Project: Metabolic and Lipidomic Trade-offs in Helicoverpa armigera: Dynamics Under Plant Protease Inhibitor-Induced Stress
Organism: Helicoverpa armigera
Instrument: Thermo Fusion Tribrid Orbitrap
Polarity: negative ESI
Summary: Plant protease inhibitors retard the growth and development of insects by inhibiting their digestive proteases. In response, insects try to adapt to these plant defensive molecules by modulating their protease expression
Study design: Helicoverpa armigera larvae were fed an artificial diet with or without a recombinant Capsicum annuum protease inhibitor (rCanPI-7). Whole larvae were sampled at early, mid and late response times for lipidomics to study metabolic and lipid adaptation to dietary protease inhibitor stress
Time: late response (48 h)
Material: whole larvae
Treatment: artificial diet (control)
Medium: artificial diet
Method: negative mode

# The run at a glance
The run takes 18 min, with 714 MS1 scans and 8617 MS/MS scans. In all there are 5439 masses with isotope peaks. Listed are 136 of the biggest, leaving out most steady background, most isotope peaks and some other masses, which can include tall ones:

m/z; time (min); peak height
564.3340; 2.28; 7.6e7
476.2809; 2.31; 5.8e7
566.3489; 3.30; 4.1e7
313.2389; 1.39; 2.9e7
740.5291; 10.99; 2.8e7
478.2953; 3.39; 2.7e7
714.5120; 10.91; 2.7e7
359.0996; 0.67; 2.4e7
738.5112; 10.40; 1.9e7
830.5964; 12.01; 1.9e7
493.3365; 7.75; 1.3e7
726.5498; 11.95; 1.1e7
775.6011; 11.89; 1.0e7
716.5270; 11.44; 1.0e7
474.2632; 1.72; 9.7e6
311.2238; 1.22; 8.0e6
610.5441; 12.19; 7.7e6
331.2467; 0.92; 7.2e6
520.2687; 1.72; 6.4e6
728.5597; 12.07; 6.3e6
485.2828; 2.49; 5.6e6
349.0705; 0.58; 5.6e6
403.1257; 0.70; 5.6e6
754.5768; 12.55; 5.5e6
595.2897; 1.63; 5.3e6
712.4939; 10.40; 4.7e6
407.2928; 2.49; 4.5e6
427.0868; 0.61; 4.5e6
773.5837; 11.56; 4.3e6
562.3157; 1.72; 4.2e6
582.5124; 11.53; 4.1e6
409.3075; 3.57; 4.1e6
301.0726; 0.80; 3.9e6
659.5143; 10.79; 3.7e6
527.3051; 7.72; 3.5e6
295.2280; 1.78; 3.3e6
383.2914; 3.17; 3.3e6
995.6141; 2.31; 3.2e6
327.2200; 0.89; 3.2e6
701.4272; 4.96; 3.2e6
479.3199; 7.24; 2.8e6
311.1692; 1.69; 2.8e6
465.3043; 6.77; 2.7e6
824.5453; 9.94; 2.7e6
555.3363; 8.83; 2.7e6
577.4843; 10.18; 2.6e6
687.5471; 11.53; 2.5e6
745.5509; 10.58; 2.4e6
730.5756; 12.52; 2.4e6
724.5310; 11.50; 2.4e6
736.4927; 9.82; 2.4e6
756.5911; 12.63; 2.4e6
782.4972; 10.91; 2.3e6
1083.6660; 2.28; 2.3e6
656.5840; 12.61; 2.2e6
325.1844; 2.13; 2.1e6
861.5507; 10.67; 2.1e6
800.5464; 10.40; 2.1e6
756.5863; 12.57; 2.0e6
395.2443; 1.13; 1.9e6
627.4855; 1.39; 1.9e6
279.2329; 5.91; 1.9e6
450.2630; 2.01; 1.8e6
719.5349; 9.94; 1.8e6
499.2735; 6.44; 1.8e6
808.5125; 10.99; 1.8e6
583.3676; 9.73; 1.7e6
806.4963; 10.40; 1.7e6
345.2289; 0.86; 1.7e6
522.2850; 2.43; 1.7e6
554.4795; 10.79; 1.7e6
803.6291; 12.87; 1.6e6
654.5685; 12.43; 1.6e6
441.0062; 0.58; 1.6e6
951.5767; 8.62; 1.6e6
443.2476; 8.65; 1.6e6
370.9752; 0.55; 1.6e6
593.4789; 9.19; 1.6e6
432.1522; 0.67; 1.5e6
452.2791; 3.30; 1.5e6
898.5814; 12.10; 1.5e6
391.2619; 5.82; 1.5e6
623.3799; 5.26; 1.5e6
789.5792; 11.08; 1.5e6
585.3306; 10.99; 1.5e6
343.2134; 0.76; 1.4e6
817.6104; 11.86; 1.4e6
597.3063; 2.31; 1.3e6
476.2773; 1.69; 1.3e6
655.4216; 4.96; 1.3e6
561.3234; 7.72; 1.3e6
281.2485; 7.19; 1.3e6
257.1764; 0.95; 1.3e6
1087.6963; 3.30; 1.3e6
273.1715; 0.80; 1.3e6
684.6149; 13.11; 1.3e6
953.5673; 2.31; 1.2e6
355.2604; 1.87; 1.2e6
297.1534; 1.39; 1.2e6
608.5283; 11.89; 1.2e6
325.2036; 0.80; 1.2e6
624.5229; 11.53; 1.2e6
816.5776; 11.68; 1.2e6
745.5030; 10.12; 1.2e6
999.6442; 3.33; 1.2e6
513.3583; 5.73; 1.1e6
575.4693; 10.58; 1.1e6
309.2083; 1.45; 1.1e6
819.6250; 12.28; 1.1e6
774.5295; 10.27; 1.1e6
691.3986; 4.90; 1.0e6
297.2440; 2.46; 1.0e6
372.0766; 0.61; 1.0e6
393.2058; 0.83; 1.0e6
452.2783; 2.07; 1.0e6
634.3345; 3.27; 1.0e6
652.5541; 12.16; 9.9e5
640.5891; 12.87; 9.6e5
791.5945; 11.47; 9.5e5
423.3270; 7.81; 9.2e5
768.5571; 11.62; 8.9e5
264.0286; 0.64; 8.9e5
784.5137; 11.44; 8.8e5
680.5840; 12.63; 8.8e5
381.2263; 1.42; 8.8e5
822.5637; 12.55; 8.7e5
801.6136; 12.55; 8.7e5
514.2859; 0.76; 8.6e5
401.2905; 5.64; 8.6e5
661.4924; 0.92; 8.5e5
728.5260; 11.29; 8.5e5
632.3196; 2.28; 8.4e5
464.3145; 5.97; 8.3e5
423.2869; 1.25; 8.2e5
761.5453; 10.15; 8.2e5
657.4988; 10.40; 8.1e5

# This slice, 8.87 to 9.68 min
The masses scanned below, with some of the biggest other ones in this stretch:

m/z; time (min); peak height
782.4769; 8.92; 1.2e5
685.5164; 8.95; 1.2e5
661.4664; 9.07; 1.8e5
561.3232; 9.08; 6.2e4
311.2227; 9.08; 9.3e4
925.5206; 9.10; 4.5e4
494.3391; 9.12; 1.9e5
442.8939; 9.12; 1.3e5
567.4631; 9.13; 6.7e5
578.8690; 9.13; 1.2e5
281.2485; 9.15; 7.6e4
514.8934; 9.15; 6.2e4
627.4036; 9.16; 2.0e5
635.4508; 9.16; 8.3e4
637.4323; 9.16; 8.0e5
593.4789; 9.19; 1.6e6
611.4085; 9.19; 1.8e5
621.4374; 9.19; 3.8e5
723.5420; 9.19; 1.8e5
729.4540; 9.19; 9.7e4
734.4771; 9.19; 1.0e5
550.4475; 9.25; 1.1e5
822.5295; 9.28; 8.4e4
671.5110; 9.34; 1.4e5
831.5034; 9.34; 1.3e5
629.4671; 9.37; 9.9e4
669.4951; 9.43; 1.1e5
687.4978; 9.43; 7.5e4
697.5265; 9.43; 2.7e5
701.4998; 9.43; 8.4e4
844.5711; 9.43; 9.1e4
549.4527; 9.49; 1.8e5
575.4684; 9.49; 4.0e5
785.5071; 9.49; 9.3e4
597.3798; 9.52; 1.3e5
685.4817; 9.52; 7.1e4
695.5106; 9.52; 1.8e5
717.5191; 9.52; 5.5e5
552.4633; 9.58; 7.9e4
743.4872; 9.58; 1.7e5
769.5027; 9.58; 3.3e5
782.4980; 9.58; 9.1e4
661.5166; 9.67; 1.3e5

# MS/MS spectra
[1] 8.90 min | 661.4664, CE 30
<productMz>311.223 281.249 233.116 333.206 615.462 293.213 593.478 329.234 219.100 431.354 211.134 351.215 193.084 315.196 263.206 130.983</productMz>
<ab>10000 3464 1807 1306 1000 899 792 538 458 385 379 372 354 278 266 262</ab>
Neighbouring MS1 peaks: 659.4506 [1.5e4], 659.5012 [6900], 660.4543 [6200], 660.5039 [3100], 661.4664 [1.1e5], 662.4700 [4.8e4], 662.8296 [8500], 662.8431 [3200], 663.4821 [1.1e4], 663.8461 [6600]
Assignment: The ion is C37H66NaO8-. Class: Fatty Acyls. Another ion of the same compound would help confirm this.
Assigned peaks:
m/z 615.462 C36H64NaO6-
m/z 329.234 C18H33O5-
m/z 311.223 C18H31O4-
m/z 293.213 C18H29O3-
m/z 281.249 C18H33O2-
m/z 233.116 C12H18NaO3-
m/z 219.100 C11H16NaO3-

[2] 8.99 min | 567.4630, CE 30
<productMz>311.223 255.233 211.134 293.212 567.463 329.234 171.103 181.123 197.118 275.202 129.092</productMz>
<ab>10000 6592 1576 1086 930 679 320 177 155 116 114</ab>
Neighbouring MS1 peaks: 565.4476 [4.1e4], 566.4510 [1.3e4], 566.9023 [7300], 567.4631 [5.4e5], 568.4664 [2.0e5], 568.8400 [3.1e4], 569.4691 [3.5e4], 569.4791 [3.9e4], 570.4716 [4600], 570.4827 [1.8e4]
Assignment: The ion is C34H63O6-. Class: Fatty Acyls.
Assigned peaks:
m/z 567.463 C34H63O6- (precursor)
m/z 329.234 C18H33O5-
m/z 311.223 C18H31O4-
m/z 293.212 C18H29O3-
m/z 255.233 C16H31O2-
m/z 211.134 C12H19O3-

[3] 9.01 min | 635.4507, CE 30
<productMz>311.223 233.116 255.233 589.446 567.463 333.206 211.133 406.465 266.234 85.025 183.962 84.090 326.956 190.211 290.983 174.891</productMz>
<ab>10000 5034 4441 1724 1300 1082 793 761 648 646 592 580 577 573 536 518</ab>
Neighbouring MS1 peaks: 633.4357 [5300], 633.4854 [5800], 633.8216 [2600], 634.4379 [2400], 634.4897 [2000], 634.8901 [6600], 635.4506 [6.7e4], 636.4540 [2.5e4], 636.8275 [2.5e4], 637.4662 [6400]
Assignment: Tentative composition C35H64NaO8-. Another ion of the same compound would help confirm this.
Assigned peaks:
m/z 589.446 C34H62NaO6-
m/z 311.223 C18H31O4-
m/z 255.233 C16H31O2-
m/z 233.116 C12H18NaO3-
m/z 211.133 C12H19O3-

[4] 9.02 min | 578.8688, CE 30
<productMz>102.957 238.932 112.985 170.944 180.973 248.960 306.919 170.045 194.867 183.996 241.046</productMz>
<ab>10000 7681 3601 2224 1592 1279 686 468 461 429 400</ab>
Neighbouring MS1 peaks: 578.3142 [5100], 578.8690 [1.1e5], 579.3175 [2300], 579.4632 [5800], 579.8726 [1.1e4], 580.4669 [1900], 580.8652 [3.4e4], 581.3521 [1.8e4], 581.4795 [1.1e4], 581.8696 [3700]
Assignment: Reads as inorganic or metal-containing ion.

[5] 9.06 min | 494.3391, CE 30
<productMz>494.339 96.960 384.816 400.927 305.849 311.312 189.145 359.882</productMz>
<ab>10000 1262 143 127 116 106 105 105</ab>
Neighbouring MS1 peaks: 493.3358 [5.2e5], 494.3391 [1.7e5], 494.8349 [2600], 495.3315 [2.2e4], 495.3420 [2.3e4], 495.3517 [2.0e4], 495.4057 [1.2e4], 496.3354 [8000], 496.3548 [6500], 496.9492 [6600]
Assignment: [M-H]- of C29H50O4S; a weak lead is beta-Sitosteryl sulfate, CCC(CCC(C)C1CCC2C3CC=C4CC(OS(=O)(=O)O)CCC4(C)C3CCC12C)C(C)C or something close to it. The selected precursor is its M+1 isotope peak.

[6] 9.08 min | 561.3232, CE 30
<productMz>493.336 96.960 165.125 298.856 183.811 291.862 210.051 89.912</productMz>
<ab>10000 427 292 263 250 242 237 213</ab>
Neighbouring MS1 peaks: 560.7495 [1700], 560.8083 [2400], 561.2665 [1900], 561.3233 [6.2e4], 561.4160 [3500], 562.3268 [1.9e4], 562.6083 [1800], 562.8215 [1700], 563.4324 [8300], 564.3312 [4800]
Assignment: [M-H+HCOONa]- of C29H50O4S; a weak lead is beta-Sitosteryl sulfate, CCC(CCC(C)C1CCC2C3CC=C4CC(OS(=O)(=O)O)CCC4(C)C3CCC12C)C(C)C or something close to it. Another ion of the same compound would help confirm this.
Assigned peaks:
m/z 96.960 HO4S-

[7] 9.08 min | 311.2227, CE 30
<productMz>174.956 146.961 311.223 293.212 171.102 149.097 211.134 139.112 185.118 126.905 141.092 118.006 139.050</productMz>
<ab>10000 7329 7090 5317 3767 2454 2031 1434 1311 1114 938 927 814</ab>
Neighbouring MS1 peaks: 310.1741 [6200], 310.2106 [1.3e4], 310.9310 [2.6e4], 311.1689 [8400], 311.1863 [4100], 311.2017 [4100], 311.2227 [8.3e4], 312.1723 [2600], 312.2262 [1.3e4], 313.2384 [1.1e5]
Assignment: Tentative composition C18H31O4-. May be an in-source fragment.

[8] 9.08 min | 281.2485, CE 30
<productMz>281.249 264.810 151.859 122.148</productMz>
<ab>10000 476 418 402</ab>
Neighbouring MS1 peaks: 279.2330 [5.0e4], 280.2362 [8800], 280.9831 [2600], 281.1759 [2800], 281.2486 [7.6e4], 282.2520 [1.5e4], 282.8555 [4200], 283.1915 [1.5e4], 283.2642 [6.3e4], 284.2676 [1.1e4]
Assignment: Tentative composition C18H33O2-. May be an in-source fragment.

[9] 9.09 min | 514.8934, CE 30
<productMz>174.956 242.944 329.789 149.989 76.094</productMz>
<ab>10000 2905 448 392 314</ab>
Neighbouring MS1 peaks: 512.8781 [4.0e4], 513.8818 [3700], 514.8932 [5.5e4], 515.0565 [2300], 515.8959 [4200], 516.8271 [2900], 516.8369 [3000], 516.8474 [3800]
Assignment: Reads as inorganic or metal-containing ion.

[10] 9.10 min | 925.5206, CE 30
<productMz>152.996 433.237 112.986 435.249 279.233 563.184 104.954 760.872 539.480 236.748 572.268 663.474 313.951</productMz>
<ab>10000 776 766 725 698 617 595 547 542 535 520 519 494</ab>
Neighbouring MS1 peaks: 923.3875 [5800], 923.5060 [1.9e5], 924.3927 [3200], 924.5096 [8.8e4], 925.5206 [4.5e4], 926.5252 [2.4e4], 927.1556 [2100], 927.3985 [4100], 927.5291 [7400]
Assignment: Ion C45H83O15P2-, likely [M-H]- of C45H84O15P2; structure open. Class: Glycerophospholipids.
Assigned peaks:
m/z 539.480 C37H63O2-
m/z 435.249 C21H40O7P-
m/z 279.233 C18H31O2-
m/z 152.996 C3H6O5P-

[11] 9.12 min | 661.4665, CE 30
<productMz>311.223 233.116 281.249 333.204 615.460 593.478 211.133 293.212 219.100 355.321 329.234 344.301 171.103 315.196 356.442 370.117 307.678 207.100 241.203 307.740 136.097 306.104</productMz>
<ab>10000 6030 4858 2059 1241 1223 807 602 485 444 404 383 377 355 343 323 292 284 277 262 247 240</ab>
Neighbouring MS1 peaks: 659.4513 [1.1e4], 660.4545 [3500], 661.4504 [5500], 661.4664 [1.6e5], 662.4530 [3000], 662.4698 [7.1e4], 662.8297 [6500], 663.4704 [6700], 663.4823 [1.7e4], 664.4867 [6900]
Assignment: The ion is C37H66NaO8-. Class: Fatty Acyls. Another ion of the same compound would help confirm this.
Assigned peaks:
m/z 615.460 C36H64NaO6-
m/z 355.321 C22H43O3-
m/z 333.204 C18H30NaO4-
m/z 329.234 C18H33O5-
m/z 311.223 C18H31O4-
m/z 293.212 C18H29O3-
m/z 281.249 C18H33O2-
m/z 233.116 C12H18NaO3-
m/z 219.100 C11H16NaO3-
m/z 211.133 C12H19O3-

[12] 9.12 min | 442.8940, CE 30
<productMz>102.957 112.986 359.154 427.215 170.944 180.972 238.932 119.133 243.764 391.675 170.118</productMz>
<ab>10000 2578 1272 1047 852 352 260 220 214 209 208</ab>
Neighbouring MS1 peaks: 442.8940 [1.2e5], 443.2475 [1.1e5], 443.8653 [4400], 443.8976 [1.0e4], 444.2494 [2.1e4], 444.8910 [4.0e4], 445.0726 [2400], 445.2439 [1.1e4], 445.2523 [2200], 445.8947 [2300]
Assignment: Reads as inorganic or metal-containing ion.

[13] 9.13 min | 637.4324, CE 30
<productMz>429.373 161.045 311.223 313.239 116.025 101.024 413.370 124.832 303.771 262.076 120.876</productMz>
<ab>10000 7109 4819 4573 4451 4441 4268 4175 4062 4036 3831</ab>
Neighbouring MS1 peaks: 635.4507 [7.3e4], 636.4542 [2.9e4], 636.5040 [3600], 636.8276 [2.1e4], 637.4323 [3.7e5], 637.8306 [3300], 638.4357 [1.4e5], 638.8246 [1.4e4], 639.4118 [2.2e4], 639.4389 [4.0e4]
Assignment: Tentative composition C36H61O9-.
Structure candidates for C36H62O9 [M-H]-, most likely first:
Mogroside I E1, CC(CCC(O)C(C)(C)O)C1CCC2(C)C3CC=C4C(CCC(OC5OC(CO)C(O)C(O)C5O)C4(C)C)C3(C)C(O)CC12C (0.08)
CC(=CCCC(C)(OC1OC(CO)C(O)C(O)C1O)C1CCC2(C)C1CCC1C3(C)CCC(O)C(C)(C)C3CC(O)C12C)CO (0.04)
something else (0.88)
Assigned peaks:
m/z 429.373 C29H49O2-
m/z 313.239 C18H33O4-
m/z 311.223 C18H31O4-
m/z 161.045 C6H9O5-
m/z 101.024 C4H5O3-

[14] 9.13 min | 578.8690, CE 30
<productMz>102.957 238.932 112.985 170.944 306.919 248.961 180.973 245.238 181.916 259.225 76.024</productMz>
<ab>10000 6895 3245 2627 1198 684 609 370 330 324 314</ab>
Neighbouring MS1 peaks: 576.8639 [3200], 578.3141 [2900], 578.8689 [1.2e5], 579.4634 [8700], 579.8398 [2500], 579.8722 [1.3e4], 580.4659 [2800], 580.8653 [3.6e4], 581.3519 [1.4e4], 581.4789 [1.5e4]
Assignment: Reads as inorganic or metal-containing ion.

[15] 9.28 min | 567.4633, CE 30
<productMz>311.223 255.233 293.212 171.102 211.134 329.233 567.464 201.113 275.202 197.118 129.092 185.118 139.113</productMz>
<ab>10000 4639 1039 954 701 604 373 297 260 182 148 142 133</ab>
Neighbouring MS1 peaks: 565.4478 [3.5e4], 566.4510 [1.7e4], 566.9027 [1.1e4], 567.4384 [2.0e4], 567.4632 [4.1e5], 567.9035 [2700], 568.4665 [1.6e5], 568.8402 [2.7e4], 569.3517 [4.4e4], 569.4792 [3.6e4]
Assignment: The ion is C34H63O6-. Class: Fatty Acyls.
Assigned peaks:
m/z 567.464 C34H63O6- (precursor)
m/z 329.233 C18H33O5-
m/z 311.223 C18H31O4-
m/z 293.212 C18H29O3-
m/z 255.233 C16H31O2-
m/z 211.134 C12H19O3-
m/z 171.102 C9H15O3-

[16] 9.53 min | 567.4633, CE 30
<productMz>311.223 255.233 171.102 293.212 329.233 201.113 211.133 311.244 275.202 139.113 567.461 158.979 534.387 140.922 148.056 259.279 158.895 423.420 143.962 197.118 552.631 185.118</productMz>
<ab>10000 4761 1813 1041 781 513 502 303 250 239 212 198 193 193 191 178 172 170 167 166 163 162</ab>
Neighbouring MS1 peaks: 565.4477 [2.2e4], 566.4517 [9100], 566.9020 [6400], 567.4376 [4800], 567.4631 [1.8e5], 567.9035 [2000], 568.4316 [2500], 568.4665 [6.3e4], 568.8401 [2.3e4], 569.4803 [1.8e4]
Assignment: The ion is C34H63O6-. Class: Fatty Acyls.
Assigned peaks:
m/z 567.461 C34H63O6- (precursor)
m/z 329.233 C18H33O5-
m/z 311.223 C18H31O4-
m/z 293.212 C18H29O3-
m/z 255.233 C16H31O2-
m/z 211.133 C12H19O3-
m/z 201.113 C10H17O4-
m/z 171.102 C9H15O3-

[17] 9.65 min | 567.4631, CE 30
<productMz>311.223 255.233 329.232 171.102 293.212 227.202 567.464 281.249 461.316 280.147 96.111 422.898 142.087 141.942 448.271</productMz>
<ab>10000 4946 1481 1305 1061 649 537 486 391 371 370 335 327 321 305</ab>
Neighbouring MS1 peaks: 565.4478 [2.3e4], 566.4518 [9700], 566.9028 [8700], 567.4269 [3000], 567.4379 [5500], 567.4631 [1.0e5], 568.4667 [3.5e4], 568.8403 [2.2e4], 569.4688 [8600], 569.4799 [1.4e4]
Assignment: The ion is C34H63O6-. Class: Fatty Acyls.
Assigned peaks:
m/z 567.464 C34H63O6- (precursor)
m/z 329.232 C18H33O5-
m/z 311.223 C18H31O4-
m/z 293.212 C18H29O3-
m/z 281.249 C18H33O2-
m/z 255.233 C16H31O2-
m/z 227.202 C14H27O2-
m/z 171.102 C9H15O3-

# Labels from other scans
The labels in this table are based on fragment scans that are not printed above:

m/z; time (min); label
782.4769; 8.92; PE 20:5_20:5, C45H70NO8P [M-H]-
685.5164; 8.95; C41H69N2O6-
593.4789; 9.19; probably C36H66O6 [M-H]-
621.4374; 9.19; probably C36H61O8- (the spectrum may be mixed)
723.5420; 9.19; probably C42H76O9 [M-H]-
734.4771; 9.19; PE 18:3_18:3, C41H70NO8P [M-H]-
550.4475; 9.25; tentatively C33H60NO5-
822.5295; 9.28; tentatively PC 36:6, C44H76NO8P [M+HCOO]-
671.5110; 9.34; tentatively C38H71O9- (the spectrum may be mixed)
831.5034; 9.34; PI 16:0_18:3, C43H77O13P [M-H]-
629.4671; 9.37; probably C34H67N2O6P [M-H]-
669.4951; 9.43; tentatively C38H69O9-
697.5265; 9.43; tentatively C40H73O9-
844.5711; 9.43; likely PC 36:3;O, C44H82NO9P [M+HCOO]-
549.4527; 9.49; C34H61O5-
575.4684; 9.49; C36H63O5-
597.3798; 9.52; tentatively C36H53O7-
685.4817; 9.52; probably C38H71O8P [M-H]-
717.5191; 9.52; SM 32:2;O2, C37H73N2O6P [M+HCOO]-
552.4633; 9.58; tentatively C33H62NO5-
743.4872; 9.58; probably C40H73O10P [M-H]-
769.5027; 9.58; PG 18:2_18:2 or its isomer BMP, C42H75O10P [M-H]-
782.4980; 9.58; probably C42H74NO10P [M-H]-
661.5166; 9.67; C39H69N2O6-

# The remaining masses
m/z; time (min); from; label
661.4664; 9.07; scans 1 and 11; probably C37H66NaO8-
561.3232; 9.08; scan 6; tentatively beta-Sitosteryl sulfate or an isomer, C29H50O4S [M-H+HCOONa]-
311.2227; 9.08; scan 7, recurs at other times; tentatively C18H31O4- (perhaps background, or a peak's tail)
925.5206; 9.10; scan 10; probably C45H84O15P2 [M-H]-
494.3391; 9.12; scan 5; perhaps an isotope peak of C29H49O4S-
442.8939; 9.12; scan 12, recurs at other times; probably an inorganic or metal-containing ion (perhaps background, or a peak's tail)
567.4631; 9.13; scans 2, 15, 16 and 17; C34H63O6-
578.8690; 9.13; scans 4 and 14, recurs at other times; probably an inorganic or metal-containing ion (perhaps background, or a peak's tail)
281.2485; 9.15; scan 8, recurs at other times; tentatively C18H33O2- (perhaps background, or a peak's tail)
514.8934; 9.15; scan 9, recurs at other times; probably an inorganic or metal-containing ion (perhaps background, or a peak's tail)
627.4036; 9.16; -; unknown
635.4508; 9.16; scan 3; tentatively C35H64NaO8-
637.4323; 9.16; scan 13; tentatively C36H61O9-
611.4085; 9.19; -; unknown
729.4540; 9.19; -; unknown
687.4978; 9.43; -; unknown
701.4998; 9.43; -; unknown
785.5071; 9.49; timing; probably [M+HCOO+HCOONa]- of the molecule that gives 717.5191 (SM 32:2;O2)
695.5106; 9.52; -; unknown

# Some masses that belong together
- At 9.52 min, 2 masses probably come from one molecule, SM 32:2;O2 (C37H73N2O6P): 717.5191 [M+HCOO]- and 785.5071 [M+HCOO+HCOONa]-.